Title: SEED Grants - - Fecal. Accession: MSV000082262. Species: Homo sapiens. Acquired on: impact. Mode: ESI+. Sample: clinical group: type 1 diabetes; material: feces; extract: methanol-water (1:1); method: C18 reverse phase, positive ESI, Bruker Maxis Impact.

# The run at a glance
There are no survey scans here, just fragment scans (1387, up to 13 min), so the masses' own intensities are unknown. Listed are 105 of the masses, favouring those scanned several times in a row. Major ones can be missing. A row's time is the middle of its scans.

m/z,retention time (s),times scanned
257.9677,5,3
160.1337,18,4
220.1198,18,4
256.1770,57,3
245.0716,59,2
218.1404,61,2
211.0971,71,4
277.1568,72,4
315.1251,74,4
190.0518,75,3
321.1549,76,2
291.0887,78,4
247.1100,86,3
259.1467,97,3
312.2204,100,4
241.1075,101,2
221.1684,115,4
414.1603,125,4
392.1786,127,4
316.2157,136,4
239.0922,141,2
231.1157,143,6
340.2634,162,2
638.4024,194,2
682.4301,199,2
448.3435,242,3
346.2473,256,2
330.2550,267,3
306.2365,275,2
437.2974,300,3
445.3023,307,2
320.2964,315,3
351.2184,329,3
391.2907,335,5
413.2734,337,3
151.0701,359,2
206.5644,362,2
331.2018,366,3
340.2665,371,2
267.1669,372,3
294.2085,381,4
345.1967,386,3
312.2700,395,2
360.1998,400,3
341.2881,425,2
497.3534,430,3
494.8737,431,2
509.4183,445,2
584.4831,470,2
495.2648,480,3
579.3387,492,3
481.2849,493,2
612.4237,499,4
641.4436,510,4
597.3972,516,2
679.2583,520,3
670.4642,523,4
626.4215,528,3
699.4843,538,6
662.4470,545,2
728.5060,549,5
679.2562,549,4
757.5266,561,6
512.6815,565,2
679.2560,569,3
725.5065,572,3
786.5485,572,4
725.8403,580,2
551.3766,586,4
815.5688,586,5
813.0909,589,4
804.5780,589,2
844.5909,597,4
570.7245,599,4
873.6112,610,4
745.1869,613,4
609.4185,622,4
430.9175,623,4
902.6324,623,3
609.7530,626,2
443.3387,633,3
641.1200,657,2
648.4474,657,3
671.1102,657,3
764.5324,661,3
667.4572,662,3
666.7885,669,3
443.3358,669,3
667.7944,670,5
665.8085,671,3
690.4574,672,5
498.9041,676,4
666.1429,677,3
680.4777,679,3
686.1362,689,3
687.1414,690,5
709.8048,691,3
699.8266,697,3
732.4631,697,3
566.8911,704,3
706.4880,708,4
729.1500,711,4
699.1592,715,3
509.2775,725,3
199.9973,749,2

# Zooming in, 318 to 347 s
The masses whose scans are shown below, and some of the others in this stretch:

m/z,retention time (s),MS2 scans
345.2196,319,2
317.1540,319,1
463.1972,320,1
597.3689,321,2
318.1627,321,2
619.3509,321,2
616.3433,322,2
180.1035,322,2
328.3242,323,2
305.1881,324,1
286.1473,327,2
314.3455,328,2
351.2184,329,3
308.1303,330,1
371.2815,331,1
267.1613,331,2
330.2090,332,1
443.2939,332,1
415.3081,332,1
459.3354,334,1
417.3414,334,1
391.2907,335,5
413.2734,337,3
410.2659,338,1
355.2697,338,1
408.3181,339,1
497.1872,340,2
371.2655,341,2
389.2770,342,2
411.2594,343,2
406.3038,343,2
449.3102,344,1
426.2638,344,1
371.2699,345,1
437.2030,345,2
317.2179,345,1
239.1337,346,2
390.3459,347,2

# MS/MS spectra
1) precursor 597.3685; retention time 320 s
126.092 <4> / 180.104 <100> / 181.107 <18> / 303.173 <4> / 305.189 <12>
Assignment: [M+H]+ of C33H48N4O6, probably Stercobilinogen, CCC1C(=O)NC(Cc2[nH]c(Cc3[nH]c(CC4NC(=O)C(C)C4CC)c(C)c3CCC(=O)O)c(CCC(=O)O)c2C)C1C. Confidence 0.72. Likely class: Tetrapyrroles and derivatives.
Possible structures for C33H48N4O6 [M+H]+ (probability): Stercobilinogen, CCC1C(=O)NC(Cc2[nH]c(Cc3[nH]c(CC4NC(=O)C(C)C4CC)c(C)c3CCC(=O)O)c(CCC(=O)O)c2C)C1C (0.72); not listed (0.28)
Fragment ions: m/z 180.104 C10H14NO2+

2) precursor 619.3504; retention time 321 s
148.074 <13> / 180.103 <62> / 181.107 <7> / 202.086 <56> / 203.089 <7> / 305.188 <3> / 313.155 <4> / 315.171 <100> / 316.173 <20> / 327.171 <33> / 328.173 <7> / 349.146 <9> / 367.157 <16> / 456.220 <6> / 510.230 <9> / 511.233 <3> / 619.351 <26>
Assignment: Appears at about the same time as scan 1, and together they fit one molecule, C33H48N4O6, as [M+H]+ there and [M+Na]+ here. [M+Na]+ of C33H48N4O6, probably Stercobilinogen, CCC1C(=O)NC(Cc2[nH]c(Cc3[nH]c(CC4NC(=O)C(C)C4CC)c(C)c3CCC(=O)O)c(CCC(=O)O)c2C)C1C. Confidence 0.72. Likely class: Tetrapyrroles and derivatives.
Possible structures for C33H48N4O6 [M+Na]+ (probability): Stercobilinogen, CCC1C(=O)NC(Cc2[nH]c(Cc3[nH]c(CC4NC(=O)C(C)C4CC)c(C)c3CCC(=O)O)c(CCC(=O)O)c2C)C1C (0.72); not listed (0.28)
Fragment ions: m/z 180.103 C10H14NO2+; m/z 619.351 C33H48N4NaO6+ precursor

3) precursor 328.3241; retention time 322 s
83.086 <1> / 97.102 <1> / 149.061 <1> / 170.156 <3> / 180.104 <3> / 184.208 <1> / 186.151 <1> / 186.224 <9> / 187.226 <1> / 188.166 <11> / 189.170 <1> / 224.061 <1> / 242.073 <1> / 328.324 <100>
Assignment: C20H42NO2+; most likely C20H42NO2 as [M]+. No structure assigned. Confidence 0.87.
Possible structures for C20H41NO2 [M]+ (probability): 8-[decyl(dimethyl)azaniumyl]octanoate, CCCCCCCCCC[N+](C)(C)CCCCCCCC(=O)[O-] (0.18); not listed (0.82)
Fragment ions: m/z 83.086 C6H11+; m/z 97.102 C7H13+; m/z 170.156 C10H20NO+; m/z 184.208 C12H26N+; m/z 186.151 C10H20NO2+; m/z 186.224 C12H28N+; m/z 188.166 C10H22NO2+; m/z 328.324 C20H42NO2+ precursor

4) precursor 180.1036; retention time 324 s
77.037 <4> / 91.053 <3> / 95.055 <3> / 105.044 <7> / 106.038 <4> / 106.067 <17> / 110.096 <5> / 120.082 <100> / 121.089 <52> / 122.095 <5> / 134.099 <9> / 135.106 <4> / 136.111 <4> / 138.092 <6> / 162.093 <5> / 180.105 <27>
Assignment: C10H14NO2+; most likely C10H13NO2 as [M+H]+. No structure assigned. Confidence 0.79. Likely class: Pyridines and derivatives.
Fragment ions: m/z 106.067 C7H8N+ (C3H6O2 lost); m/z 110.096 C7H12N+ (C3H2O2 lost); m/z 120.082 C8H10N+ (C2H4O2 lost); m/z 134.099 C9H12N+ (CH2O2 lost); m/z 138.092 C8H12NO+ (C2H2O lost); m/z 162.093 C10H12NO+ (H2O lost); m/z 180.105 C10H14NO2+ precursor

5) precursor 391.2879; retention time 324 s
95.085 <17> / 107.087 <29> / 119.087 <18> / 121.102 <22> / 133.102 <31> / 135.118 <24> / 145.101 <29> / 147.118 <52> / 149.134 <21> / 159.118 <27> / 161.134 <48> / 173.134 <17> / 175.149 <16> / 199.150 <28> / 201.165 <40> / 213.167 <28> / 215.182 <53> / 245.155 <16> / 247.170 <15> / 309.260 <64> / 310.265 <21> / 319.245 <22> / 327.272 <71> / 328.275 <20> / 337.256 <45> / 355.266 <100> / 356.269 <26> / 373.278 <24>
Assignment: Level 2: 12-Ketolithocholic acid | C24H38O4 | [M+H]+ | CC(CCC(=O)O)C1CCC2C3CCC4CC(O)CCC4(C)C3CC(=O)C12C. (Steroids and steroid derivatives).
Fragment ions: m/z 95.085 C7H11+; m/z 107.087 C8H11+; m/z 119.087 C9H11+; m/z 121.102 C9H13+; m/z 133.102 C10H13+; m/z 135.118 C10H15+; m/z 145.101 C11H13+; m/z 147.118 C11H15+; m/z 149.134 C11H17+; m/z 159.118 C12H15+; m/z 161.134 C12H17+; m/z 173.134 C13H17+; m/z 175.149 C13H19+; m/z 199.150 C15H19+; m/z 201.165 C15H21+; m/z 213.167 C16H21+; m/z 215.182 C16H23+; m/z 245.155 C16H21O2+; m/z 247.170 C16H23O2+; m/z 309.260 C23H33+; m/z 319.245 C24H31+; m/z 327.272 C23H35O+ (CH2O2 + H2O lost); m/z 337.256 C24H33O+ (3 H2O lost); m/z 355.266 C24H35O2+ (2 H2O lost); m/z 373.278 C24H37O3+ (H2O lost)

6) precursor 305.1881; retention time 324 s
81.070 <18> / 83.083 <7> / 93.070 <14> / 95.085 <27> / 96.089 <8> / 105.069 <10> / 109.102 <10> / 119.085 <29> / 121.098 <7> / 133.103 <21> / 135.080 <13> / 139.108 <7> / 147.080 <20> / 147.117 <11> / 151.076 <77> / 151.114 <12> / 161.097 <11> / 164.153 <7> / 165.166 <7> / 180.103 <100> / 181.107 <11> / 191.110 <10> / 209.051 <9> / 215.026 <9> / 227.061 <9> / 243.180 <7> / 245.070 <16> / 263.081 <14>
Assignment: By mass alone: 165.166 C12H21+. Ranked ion formulas (unconfirmed): C17H25N2O3+ 0.10.

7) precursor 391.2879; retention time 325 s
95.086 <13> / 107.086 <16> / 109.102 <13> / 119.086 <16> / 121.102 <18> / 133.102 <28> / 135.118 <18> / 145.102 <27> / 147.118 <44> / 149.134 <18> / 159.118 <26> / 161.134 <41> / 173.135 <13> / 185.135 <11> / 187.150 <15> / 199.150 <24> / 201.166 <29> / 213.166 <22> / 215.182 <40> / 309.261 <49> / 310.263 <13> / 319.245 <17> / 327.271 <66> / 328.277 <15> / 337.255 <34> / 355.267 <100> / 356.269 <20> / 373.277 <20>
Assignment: [M+H]+, C24H38O4, CC12C(=O)CC3C(CCC4CC(O)CCC43C)C1CCC2C(C)CCC(=O)O, 12-Ketolithocholic acid [level 2]. (Lipids and lipid-like molecules > Steroids and steroid derivatives).
Fragment ions: m/z 95.086 C7H11+; m/z 107.086 C8H11+; m/z 109.102 C8H13+; m/z 119.086 C9H11+; m/z 121.102 C9H13+; m/z 133.102 C10H13+; m/z 135.118 C10H15+; m/z 145.102 C11H13+; m/z 147.118 C11H15+; m/z 149.134 C11H17+; m/z 159.118 C12H15+; m/z 161.134 C12H17+; m/z 173.135 C13H17+; m/z 185.135 C14H17+; m/z 187.150 C14H19+; m/z 199.150 C15H19+; m/z 201.166 C15H21+; m/z 213.166 C16H21+; m/z 215.182 C16H23+; m/z 309.261 C23H33+; m/z 319.245 C24H31+; m/z 327.271 C23H35O+ (CH2O2 + H2O lost); m/z 337.255 C24H33O+ (3 H2O lost); m/z 355.267 C24H35O2+ (2 H2O lost); m/z 373.277 C24H37O3+ (H2O lost)

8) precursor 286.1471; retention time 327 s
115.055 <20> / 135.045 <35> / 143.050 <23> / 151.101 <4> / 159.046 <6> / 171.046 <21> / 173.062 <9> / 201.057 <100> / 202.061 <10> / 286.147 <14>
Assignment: The ion is C17H20NO3+. Confidence 1.00. Likely class: Benzodioxoles.
Fragment ions: m/z 115.055 C9H7+; m/z 135.045 C8H7O2+; m/z 143.050 C10H7O+; m/z 159.046 C10H7O2+; m/z 171.046 C11H7O2+; m/z 173.062 C11H9O2+; m/z 201.057 C12H9O3+ (C5H11N lost); m/z 286.147 C17H20NO3+ precursor

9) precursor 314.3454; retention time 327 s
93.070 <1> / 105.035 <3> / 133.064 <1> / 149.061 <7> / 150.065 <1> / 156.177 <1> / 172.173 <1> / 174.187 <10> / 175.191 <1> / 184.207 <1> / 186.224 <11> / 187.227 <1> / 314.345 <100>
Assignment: [M]+ of C20H44NO; a weak lead is decyl-(8-hydroxyoctyl)-dimethylazanium, CCCCCCCCCC[N+](C)(C)CCCCCCCCO or something close to it. Confidence 0.61.
Fragment ions: m/z 156.177 C10H22N+; m/z 172.173 C10H22NO+; m/z 174.187 C10H24NO+; m/z 184.207 C12H26N+; m/z 186.224 C12H28N+; m/z 314.345 C20H44NO+ precursor

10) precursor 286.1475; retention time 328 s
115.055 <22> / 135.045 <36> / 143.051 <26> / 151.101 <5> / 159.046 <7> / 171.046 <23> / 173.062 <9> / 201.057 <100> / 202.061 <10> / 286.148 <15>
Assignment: The ion is C17H20NO3+. Confidence 1.00. Likely class: Benzodioxoles.
Fragment ions: m/z 115.055 C9H7+; m/z 135.045 C8H7O2+; m/z 143.051 C10H7O+; m/z 159.046 C10H7O2+; m/z 171.046 C11H7O2+; m/z 173.062 C11H9O2+; m/z 201.057 C12H9O3+ (C5H11N lost); m/z 286.148 C17H20NO3+ precursor

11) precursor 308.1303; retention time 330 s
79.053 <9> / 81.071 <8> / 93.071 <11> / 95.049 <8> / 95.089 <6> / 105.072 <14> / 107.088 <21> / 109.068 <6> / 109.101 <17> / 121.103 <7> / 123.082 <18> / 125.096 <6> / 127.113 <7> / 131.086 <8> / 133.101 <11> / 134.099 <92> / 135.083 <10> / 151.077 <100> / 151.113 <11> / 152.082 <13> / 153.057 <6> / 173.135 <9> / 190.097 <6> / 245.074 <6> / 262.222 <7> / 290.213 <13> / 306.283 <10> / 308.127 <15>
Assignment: By mass alone: 121.103 C9H13+, 107.088 C8H11+, 93.071 C7H9+. Ranked ion formulas (unconfirmed): C19H18NO3+ 0.36; C16H22NO3S+ 0.08.

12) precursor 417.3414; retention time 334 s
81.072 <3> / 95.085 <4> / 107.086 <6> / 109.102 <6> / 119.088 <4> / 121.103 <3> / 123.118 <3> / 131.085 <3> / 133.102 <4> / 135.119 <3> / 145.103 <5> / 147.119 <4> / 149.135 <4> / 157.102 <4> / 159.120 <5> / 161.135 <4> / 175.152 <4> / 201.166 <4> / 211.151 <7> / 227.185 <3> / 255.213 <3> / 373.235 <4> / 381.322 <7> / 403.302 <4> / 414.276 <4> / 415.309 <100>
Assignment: Tentative composition C27H45O3+. A better scan would help confirm this. Much of the strong signal is not assigned to this ion.

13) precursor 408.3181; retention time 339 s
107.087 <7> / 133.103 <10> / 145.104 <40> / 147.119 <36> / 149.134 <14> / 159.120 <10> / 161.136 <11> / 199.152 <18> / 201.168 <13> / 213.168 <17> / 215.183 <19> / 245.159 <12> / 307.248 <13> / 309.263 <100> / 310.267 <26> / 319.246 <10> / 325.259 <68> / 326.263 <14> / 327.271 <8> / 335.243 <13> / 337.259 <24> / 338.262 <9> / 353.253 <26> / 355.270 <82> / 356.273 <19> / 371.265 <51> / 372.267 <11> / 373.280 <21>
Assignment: This mass peaks at the same time as that of scan 5, and together they fit one molecule, C24H38O4, as [M+H]+ there and [M+NH4]+ here. Going by this scan only: Losses from the precursor: H2O + NH3 to 373.280. By mass alone: 149.134 C11H17+.

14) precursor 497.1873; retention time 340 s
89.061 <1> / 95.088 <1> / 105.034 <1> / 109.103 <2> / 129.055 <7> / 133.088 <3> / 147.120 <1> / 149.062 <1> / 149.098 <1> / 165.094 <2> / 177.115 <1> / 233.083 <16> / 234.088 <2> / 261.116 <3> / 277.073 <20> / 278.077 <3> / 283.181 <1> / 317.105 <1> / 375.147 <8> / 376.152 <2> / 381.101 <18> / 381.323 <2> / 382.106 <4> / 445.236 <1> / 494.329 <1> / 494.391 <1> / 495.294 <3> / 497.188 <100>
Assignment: By mass alone: 109.103 C8H13+, 95.088 C7H11+, 89.061 C4H9O2+.

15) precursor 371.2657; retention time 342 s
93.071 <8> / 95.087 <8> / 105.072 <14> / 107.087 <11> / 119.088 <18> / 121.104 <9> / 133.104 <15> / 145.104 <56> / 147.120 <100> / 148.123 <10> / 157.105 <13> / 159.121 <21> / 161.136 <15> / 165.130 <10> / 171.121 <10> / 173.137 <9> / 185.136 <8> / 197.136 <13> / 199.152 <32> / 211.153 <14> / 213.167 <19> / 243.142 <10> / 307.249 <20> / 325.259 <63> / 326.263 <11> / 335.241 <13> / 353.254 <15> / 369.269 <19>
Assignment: Losses from the precursor: H2O to 353.254, CH2O2 to 325.259, CH2O2 + H2O to 307.249. By mass alone: 165.130 C11H17O+, 121.104 C9H13+, 95.087 C7H11+, 93.071 C7H9+.

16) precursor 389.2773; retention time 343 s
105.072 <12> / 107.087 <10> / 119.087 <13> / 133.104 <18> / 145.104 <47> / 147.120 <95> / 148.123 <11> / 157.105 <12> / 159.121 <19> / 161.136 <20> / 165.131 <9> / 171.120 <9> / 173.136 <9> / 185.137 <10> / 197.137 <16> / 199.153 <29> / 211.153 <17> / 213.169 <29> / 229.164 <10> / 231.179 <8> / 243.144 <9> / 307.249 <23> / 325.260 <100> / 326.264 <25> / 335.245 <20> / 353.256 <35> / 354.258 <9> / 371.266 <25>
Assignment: Losses from the precursor: 2 H2O to 353.256, 3 H2O to 335.245, CH2O2 + H2O to 325.260. By mass alone: 107.087 C8H11+.

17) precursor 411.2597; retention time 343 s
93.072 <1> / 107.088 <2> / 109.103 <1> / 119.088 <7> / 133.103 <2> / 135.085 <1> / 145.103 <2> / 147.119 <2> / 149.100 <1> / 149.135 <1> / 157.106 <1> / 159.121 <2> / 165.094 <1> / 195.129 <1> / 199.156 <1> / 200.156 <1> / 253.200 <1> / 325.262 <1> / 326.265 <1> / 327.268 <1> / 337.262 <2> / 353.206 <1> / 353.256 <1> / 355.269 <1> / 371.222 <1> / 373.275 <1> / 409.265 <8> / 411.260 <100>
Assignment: Losses from the precursor: C2H2O3 to 337.262, C3H2O3 to 325.262. By mass alone: 149.135 C11H17+, 109.103 C8H13+, 107.088 C8H11+, 93.072 C7H9+.

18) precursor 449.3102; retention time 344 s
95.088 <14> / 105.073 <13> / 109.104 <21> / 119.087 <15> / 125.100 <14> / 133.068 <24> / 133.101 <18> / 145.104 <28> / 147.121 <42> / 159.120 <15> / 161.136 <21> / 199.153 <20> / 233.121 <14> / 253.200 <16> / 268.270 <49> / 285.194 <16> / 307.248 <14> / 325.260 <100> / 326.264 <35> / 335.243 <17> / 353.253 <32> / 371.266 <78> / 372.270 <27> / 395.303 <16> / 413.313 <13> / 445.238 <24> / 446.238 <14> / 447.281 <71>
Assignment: Losses from the precursor: C6H6 to 371.266. By mass alone: 95.088 C7H11+.

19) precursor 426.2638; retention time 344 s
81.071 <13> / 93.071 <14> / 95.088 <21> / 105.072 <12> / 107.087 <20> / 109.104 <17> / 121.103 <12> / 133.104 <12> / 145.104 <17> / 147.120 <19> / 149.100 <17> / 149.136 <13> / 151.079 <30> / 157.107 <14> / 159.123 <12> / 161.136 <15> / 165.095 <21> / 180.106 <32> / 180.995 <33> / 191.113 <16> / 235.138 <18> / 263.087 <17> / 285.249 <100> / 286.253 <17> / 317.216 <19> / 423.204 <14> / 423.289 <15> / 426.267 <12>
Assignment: LPE 14:0, C19H40NO7P, [M+H]+; lysophosphatidylethanolamine by its class-specific fragments.
Fragment ions: m/z 81.071 C6H9+; m/z 93.071 C7H9+; m/z 95.088 C7H11+; m/z 105.072 C8H9+; m/z 107.087 C8H11+; m/z 121.103 C9H13+; m/z 133.104 C10H13+; m/z 145.104 C11H13+; m/z 426.267 C19H41NO7P+ precursor

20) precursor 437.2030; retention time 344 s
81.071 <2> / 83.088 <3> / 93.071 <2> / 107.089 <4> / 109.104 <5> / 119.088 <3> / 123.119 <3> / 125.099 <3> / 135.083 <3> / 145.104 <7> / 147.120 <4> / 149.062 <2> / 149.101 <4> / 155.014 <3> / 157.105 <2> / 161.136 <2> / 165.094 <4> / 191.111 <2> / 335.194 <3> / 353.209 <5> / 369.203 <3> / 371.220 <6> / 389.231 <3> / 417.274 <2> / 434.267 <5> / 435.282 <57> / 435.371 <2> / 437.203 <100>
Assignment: By mass alone: 123.119 C9H15+, 109.104 C8H13+.

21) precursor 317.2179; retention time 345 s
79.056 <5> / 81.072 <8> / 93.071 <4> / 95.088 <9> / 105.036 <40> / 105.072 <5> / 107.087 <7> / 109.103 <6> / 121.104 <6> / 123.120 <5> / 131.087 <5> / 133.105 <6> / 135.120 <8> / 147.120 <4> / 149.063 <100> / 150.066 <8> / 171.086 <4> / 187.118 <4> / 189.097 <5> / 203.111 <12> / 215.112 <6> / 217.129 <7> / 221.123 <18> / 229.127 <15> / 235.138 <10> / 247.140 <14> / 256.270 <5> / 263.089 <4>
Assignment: By mass alone: 109.103 C8H13+, 81.072 C6H9+.

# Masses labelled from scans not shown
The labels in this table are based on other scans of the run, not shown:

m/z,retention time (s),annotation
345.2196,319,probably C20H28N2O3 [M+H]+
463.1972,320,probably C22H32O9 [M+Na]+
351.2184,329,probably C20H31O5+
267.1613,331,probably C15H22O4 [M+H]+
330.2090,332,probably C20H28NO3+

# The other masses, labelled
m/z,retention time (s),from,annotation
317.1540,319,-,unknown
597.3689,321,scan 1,"likely Stercobilinogen, C33H48N4O6 [M+H]+"
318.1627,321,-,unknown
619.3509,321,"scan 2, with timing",probably [M+Na]+ of the molecule that gives 597.3689 (likely Stercobilinogen)
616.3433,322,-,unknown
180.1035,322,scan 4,probably C10H13NO2 [M+H]+
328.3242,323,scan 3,probably C20H42NO2 [M]+
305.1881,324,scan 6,unknown
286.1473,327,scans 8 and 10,C17H20NO3+
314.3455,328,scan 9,"tentatively decyl-(8-hydroxyoctyl)-dimethylazanium or an isomer, C20H44NO [M]+, usually a lab contaminant"
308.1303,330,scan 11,unknown
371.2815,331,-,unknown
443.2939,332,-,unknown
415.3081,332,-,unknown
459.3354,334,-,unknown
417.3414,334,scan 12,tentatively C27H45O3+ (the spectrum may be mixed)
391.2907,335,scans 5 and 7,"putatively 12-Ketolithocholic acid, C24H38O4 [M+H]+"
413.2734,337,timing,probably [M+Na]+ of the molecule that gives 391.2907 (putatively 12-Ketolithocholic acid)
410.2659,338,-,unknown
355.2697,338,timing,probably [M+H-2H2O]+ of the molecule that gives 391.2907 (putatively 12-Ketolithocholic acid)
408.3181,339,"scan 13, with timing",probably [M+NH4]+ of the molecule that gives 391.2907 (putatively 12-Ketolithocholic acid)
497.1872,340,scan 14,unknown
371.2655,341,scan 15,unknown
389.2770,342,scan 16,unknown
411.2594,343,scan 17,unknown
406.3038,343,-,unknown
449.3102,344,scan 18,unknown
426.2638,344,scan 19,"LPE 14:0, C19H40NO7P [M+H]+"
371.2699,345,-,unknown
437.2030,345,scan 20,unknown
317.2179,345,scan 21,unknown
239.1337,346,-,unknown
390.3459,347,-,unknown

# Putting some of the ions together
- At 321 s, 2 masses probably come from one molecule, likely Stercobilinogen (C33H48N4O6): 597.3689 [M+H]+ and 619.3509 [M+Na]+.
- At 335 s, 4 masses probably come from one molecule, putatively 12-Ketolithocholic acid (C24H38O4): 391.2907 [M+H]+, 413.2734 [M+Na]+, 408.3181 [M+NH4]+ and 355.2697 [M+H-2H2O]+.